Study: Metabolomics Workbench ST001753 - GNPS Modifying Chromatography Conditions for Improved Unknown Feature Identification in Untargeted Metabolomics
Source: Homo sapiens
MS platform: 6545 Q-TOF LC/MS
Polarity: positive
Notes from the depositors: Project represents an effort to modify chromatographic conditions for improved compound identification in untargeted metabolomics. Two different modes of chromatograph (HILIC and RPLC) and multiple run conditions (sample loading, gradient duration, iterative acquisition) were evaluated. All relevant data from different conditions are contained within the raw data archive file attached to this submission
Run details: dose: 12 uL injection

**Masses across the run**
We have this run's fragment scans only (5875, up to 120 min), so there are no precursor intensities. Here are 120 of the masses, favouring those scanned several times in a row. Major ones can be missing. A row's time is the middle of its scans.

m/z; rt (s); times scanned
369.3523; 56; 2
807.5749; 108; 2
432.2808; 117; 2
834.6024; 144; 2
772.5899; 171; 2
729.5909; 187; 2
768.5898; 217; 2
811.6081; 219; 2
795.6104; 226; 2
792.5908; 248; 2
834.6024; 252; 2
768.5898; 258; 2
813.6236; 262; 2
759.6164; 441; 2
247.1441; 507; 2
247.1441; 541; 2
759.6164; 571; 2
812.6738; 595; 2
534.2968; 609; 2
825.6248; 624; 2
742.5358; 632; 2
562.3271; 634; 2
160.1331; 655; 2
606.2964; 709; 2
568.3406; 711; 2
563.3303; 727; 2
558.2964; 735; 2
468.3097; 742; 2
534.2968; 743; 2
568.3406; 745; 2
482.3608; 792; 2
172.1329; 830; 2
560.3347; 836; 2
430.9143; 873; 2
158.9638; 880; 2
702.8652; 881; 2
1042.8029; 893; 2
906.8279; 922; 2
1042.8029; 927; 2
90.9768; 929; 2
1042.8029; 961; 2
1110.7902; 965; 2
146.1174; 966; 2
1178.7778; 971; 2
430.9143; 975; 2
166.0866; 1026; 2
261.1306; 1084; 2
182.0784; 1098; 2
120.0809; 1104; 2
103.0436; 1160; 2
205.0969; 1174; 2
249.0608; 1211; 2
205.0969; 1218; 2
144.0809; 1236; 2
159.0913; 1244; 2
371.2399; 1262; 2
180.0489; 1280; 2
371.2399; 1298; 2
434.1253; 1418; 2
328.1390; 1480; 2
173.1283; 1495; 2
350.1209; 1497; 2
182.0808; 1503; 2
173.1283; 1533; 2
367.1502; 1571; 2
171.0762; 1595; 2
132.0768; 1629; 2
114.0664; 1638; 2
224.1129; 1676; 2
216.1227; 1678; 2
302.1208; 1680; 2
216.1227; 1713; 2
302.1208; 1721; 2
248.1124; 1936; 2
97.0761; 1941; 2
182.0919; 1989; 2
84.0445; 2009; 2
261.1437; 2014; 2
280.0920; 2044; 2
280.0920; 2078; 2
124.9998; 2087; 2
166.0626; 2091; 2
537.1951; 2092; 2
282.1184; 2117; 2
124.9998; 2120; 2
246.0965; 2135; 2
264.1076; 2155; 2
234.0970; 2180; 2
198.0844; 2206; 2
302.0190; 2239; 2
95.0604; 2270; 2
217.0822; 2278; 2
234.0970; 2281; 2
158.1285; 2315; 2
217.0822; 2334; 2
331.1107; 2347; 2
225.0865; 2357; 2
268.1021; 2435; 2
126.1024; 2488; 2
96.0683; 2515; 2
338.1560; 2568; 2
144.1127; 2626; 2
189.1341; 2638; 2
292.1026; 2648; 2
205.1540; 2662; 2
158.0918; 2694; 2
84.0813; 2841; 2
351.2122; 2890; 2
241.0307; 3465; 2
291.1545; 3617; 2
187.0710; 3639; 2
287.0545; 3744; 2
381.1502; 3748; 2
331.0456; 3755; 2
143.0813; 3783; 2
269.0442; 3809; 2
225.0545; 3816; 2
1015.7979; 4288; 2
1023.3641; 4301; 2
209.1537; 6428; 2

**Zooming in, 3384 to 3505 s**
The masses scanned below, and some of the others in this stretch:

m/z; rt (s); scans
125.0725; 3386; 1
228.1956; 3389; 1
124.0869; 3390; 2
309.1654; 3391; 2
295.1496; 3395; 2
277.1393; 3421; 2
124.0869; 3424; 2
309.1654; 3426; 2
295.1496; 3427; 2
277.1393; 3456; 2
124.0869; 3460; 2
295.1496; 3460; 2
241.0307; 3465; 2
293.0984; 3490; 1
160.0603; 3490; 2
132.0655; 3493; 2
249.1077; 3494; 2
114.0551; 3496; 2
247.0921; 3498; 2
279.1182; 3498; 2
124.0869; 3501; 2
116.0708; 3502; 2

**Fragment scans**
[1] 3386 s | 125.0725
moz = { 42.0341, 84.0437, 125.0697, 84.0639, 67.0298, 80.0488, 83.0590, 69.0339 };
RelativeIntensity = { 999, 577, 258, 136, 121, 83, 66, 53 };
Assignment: Ion formula C6H9N2O+; adduct and structure open.

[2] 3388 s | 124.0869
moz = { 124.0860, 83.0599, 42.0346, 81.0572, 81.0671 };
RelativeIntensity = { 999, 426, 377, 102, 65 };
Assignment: Ion formula C6H10N3+; adduct and structure open.

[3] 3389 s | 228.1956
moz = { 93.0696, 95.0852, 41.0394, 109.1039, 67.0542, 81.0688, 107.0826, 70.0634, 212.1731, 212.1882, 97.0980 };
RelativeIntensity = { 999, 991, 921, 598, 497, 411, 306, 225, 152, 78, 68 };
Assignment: Ion formula C13H26NO2+; adduct and structure open.

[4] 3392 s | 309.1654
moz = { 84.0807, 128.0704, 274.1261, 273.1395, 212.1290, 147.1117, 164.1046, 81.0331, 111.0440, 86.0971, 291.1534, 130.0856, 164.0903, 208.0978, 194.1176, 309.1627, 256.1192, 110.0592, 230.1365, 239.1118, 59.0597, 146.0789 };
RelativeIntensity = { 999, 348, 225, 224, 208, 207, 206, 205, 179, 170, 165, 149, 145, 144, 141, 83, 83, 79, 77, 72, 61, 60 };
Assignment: Ion C12H25N2O7+, likely [M+H]+ of C12H24N2O7; structure open.
Candidates for C12H24N2O7 [M+H]+, with the chance of each:
fructosyl-lysine, NC(CCCCNCC(=O)C(O)C(O)C(O)CO)C(=O)O: 0.27
NCCCCC(NCC1(O)OC(CO)C(O)C1O)C(=O)O: 0.06
NC(CCCCNC1(CO)OC(CO)C(O)C1O)C(=O)O: 0.04
NC(CCCCNCC1(O)OCC(O)C(O)C1O)C(=O)O: 0.04
NCCCCC(NCC(=O)C(O)C(O)C(O)CO)C(=O)O: 0.03
something else: 0.56

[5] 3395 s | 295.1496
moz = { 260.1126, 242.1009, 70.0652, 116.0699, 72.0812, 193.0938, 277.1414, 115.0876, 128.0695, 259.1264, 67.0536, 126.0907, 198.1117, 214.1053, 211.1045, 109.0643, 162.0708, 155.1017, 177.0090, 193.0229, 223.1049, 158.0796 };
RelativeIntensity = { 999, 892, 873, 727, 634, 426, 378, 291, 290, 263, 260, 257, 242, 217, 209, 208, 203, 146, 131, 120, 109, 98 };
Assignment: Ion C11H23N2O7+, likely [M+H]+ of C11H22N2O7; structure open. Class: Carboxylic acids and derivatives.
Candidates for C11H22N2O7 [M+H]+, with the chance of each:
NCCCC(NCC(=O)C(O)C(O)C(O)CO)C(=O)O: 0.18
NC(CCCNCC(=O)C(O)C(O)C(O)CO)C(=O)O (in silico): 0.08
something else: 0.74

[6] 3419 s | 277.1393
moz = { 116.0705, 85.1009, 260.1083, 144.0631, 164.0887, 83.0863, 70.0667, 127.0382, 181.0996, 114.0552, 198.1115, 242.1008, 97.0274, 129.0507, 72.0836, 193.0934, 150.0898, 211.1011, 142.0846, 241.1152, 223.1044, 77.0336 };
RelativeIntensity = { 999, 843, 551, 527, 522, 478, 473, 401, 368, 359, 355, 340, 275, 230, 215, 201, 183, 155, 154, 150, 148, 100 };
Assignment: Ion formula C11H21N2O6+; adduct and structure open. Class: Carboxylic acids and derivatives.

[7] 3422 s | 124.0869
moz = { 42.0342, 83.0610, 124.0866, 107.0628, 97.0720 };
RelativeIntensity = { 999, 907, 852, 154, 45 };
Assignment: Ion formula C6H10N3+; adduct and structure open.

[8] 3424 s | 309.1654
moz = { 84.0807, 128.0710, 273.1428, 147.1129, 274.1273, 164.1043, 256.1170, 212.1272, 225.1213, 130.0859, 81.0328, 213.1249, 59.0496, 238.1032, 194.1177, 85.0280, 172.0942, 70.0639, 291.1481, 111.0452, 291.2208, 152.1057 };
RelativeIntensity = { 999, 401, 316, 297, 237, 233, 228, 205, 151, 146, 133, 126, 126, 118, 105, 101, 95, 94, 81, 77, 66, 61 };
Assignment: Ion C12H25N2O7+, likely [M+H]+ of C12H24N2O7; structure open.
Candidates for C12H24N2O7 [M+H]+, with the chance of each:
fructosyl-lysine, NC(CCCCNCC(=O)C(O)C(O)C(O)CO)C(=O)O: 0.27
NCCCCC(NCC1(O)OC(CO)C(O)C1O)C(=O)O: 0.06
NC(CCCCNC1(CO)OC(CO)C(O)C1O)C(=O)O: 0.04
NC(CCCCNCC1(O)OCC(O)C(O)C1O)C(=O)O: 0.04
NCCCCC(NCC(=O)C(O)C(O)C(O)CO)C(=O)O: 0.03
something else: 0.56

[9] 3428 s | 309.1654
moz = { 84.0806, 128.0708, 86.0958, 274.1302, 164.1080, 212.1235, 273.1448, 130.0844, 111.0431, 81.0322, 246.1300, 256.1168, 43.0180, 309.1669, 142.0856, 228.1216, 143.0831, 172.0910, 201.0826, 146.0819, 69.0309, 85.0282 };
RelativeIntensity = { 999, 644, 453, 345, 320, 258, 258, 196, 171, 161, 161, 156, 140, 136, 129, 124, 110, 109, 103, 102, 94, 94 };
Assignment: Ion C12H25N2O7+, likely [M+H]+ of C12H24N2O7; structure open.
Candidates for C12H24N2O7 [M+H]+, with the chance of each:
fructosyl-lysine, NC(CCCCNCC(=O)C(O)C(O)C(O)CO)C(=O)O: 0.27
NCCCCC(NCC1(O)OC(CO)C(O)C1O)C(=O)O: 0.06
NC(CCCCNC1(CO)OC(CO)C(O)C1O)C(=O)O: 0.04
NC(CCCCNCC1(O)OCC(O)C(O)C1O)C(=O)O: 0.04
NCCCCC(NCC(=O)C(O)C(O)C(O)CO)C(=O)O: 0.03
something else: 0.56

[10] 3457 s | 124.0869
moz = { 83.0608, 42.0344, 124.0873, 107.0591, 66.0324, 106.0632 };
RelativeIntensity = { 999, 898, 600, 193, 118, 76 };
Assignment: Ion formula C6H10N3+; adduct and structure open.

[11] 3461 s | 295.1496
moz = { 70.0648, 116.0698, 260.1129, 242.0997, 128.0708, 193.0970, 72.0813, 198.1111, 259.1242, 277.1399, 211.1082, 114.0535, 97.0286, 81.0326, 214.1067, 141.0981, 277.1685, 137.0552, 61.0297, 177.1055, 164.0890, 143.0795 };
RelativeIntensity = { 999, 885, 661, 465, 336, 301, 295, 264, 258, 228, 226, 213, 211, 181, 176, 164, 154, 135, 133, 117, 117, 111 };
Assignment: Ion C11H23N2O7+, likely [M+H]+ of C11H22N2O7; structure open.
Candidates for C11H22N2O7 [M+H]+, with the chance of each:
NCCCC(NCC(=O)C(O)C(O)C(O)CO)C(=O)O: 0.18
NC(CCCNCC(=O)C(O)C(O)C(O)CO)C(=O)O (in silico): 0.08
something else: 0.74

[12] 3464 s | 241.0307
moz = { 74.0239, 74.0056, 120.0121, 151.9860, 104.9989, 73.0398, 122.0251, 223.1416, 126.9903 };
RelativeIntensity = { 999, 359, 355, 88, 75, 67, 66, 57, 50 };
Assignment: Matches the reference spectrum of Cystine. Formula C6H12N2O4S2, ion [M+H]+, structure NC(CSSCC(N)C(=O)O)C(=O)O.

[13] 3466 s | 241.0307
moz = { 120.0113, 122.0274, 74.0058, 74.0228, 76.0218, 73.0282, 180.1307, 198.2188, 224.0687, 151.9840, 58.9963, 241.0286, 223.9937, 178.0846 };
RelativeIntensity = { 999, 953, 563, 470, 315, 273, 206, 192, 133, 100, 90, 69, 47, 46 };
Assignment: Formula C6H12N2O4S2, ion [M+H]+. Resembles Cystine (NC(CSSCC(N)C(=O)O)C(=O)O) but not peak for peak; possibly an isomer.

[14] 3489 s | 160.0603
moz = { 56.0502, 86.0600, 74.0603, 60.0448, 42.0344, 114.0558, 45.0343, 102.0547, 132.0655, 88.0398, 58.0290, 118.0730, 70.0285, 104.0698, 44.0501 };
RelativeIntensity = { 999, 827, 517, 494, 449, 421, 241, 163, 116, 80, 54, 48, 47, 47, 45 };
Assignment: Ion formula C6H10NO4+; adduct and structure open. Class: Carboxylic acids and derivatives. Possibly formed in the source.

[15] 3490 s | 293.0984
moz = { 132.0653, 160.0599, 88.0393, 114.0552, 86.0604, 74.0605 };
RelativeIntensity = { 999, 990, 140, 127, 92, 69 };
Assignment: Level 2: EDTA | C10H16N2O8 | [M+H]+ | C(=O)(O)CN(CCN(CC(=O)O)CC(=O)O)CC(=O)O Stereochemistry is not determined. Compound class: Carboxylic acids and derivatives.

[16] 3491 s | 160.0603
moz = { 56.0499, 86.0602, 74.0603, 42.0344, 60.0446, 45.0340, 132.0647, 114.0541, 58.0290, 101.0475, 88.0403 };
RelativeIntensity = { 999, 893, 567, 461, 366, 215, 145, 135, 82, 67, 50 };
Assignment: Ion formula C6H10NO4+; adduct and structure open. Class: Carboxylic acids and derivatives.

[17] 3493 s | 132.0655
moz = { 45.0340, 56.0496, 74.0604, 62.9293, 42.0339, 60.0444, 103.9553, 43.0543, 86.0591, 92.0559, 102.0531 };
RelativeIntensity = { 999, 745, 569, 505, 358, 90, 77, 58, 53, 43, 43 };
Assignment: Ion formula C5H10NO3+; adduct and structure open.

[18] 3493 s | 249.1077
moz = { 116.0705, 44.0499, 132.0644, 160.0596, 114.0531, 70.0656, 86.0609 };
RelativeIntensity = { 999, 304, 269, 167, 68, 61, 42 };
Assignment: Ion C9H17N2O6+, likely [M+H]+ of C9H16N2O6; structure open. Class: Carboxylic acids and derivatives.
Candidates for C9H16N2O6 [M+H]+, with the chance of each:
2-[2-[bis(carboxymethyl)amino]ethyl-methylamino]acetic acid, CN(CCN(CC(=O)O)CC(=O)O)CC(=O)O: 0.39
CC(NCCN(CC(=O)O)CC(=O)O)C(=O)O (in silico): 0.03
something else: 0.58

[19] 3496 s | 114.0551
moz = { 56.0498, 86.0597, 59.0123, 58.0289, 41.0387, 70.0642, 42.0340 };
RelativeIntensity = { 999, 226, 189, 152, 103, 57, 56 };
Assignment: Mass differences fit CO to 86.0597. Ion C5H8NO2+, likely [M+H]+ of C5H7NO2; structure open.
Candidates for C5H7NO2 [M+H]+, with the chance of each:
N-Methylsuccinimide, CN1C(=O)CCC1=O: 0.18
2-ethylidene-1,3-oxazolidin-4-one, CC=C1NC(=O)CO1: 0.03
something else: 0.79

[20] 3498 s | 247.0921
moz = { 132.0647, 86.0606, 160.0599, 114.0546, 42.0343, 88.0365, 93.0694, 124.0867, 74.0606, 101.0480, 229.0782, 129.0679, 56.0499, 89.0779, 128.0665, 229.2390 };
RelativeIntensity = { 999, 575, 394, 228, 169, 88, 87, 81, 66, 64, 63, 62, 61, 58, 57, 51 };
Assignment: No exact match. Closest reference: EDTA, O=C(O)CN(CCN(CC(=O)O)CC(=O)O)CC(=O)O ([M+H]+ 293.0979), shifted by -46.0055 (-CH2O2). So [M+H]+ of C9H14N2O6. The link is tentative.

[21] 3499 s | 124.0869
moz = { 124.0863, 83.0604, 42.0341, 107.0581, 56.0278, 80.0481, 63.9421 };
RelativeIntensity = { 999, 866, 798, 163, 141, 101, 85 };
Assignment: Ion formula C6H10N3+; adduct and structure open.

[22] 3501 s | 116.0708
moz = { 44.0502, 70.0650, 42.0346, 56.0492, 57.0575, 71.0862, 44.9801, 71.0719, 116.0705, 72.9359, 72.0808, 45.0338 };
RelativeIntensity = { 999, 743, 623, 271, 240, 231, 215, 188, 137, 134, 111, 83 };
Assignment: Ion formula C5H10NO2+; adduct and structure open.

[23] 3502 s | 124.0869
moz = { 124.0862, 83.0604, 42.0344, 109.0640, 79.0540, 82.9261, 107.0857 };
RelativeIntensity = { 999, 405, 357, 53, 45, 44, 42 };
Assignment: Ion formula C6H10N3+; adduct and structure open.

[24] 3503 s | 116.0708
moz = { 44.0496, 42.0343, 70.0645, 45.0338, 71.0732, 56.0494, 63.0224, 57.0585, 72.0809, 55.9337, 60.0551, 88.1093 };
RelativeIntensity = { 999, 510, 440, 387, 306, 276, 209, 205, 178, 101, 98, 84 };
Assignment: Ion formula C5H10NO2+; adduct and structure open.

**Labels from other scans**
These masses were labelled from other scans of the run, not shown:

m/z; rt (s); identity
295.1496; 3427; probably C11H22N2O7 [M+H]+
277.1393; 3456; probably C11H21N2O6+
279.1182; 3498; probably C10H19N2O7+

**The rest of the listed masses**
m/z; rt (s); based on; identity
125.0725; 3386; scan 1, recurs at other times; C6H9N2O+ (perhaps background, or a peak's tail)
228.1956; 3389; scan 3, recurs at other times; C13H26NO2+ (perhaps background, or a peak's tail)
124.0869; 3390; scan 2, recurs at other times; C6H10N3+ (perhaps background, or a peak's tail)
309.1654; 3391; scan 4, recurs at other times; probably C12H24N2O7 [M+H]+ (perhaps background, or a peak's tail)
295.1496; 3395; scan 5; probably C11H22N2O7 [M+H]+
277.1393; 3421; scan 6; C11H21N2O6+
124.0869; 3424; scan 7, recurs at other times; C6H10N3+ (perhaps background, or a peak's tail)
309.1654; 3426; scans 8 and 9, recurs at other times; probably C12H24N2O7 [M+H]+ (perhaps background, or a peak's tail)
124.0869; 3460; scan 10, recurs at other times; C6H10N3+ (perhaps background, or a peak's tail)
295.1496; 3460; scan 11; probably C11H22N2O7 [M+H]+
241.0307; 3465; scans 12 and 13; putatively Cystine, C6H12N2O4S2 [M+H]+
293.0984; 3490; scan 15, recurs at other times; putatively EDTA, C10H16N2O8 [M+H]+, usually a lab contaminant (perhaps background, or a peak's tail)
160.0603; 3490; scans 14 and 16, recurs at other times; C6H10NO4+ (perhaps background, or a peak's tail)
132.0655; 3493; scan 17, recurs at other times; C5H10NO3+ (perhaps background, or a peak's tail)
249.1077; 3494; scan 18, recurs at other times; probably C9H16N2O6 [M+H]+ (perhaps background, or a peak's tail)
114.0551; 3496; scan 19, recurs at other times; probably C5H7NO2 [M+H]+ (perhaps background, or a peak's tail)
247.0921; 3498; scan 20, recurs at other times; probably C9H14N2O6 [M+H]+ (perhaps background, or a peak's tail)
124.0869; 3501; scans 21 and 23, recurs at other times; C6H10N3+ (perhaps background, or a peak's tail)
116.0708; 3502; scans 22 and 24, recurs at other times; C5H10NO2+ (perhaps background, or a peak's tail)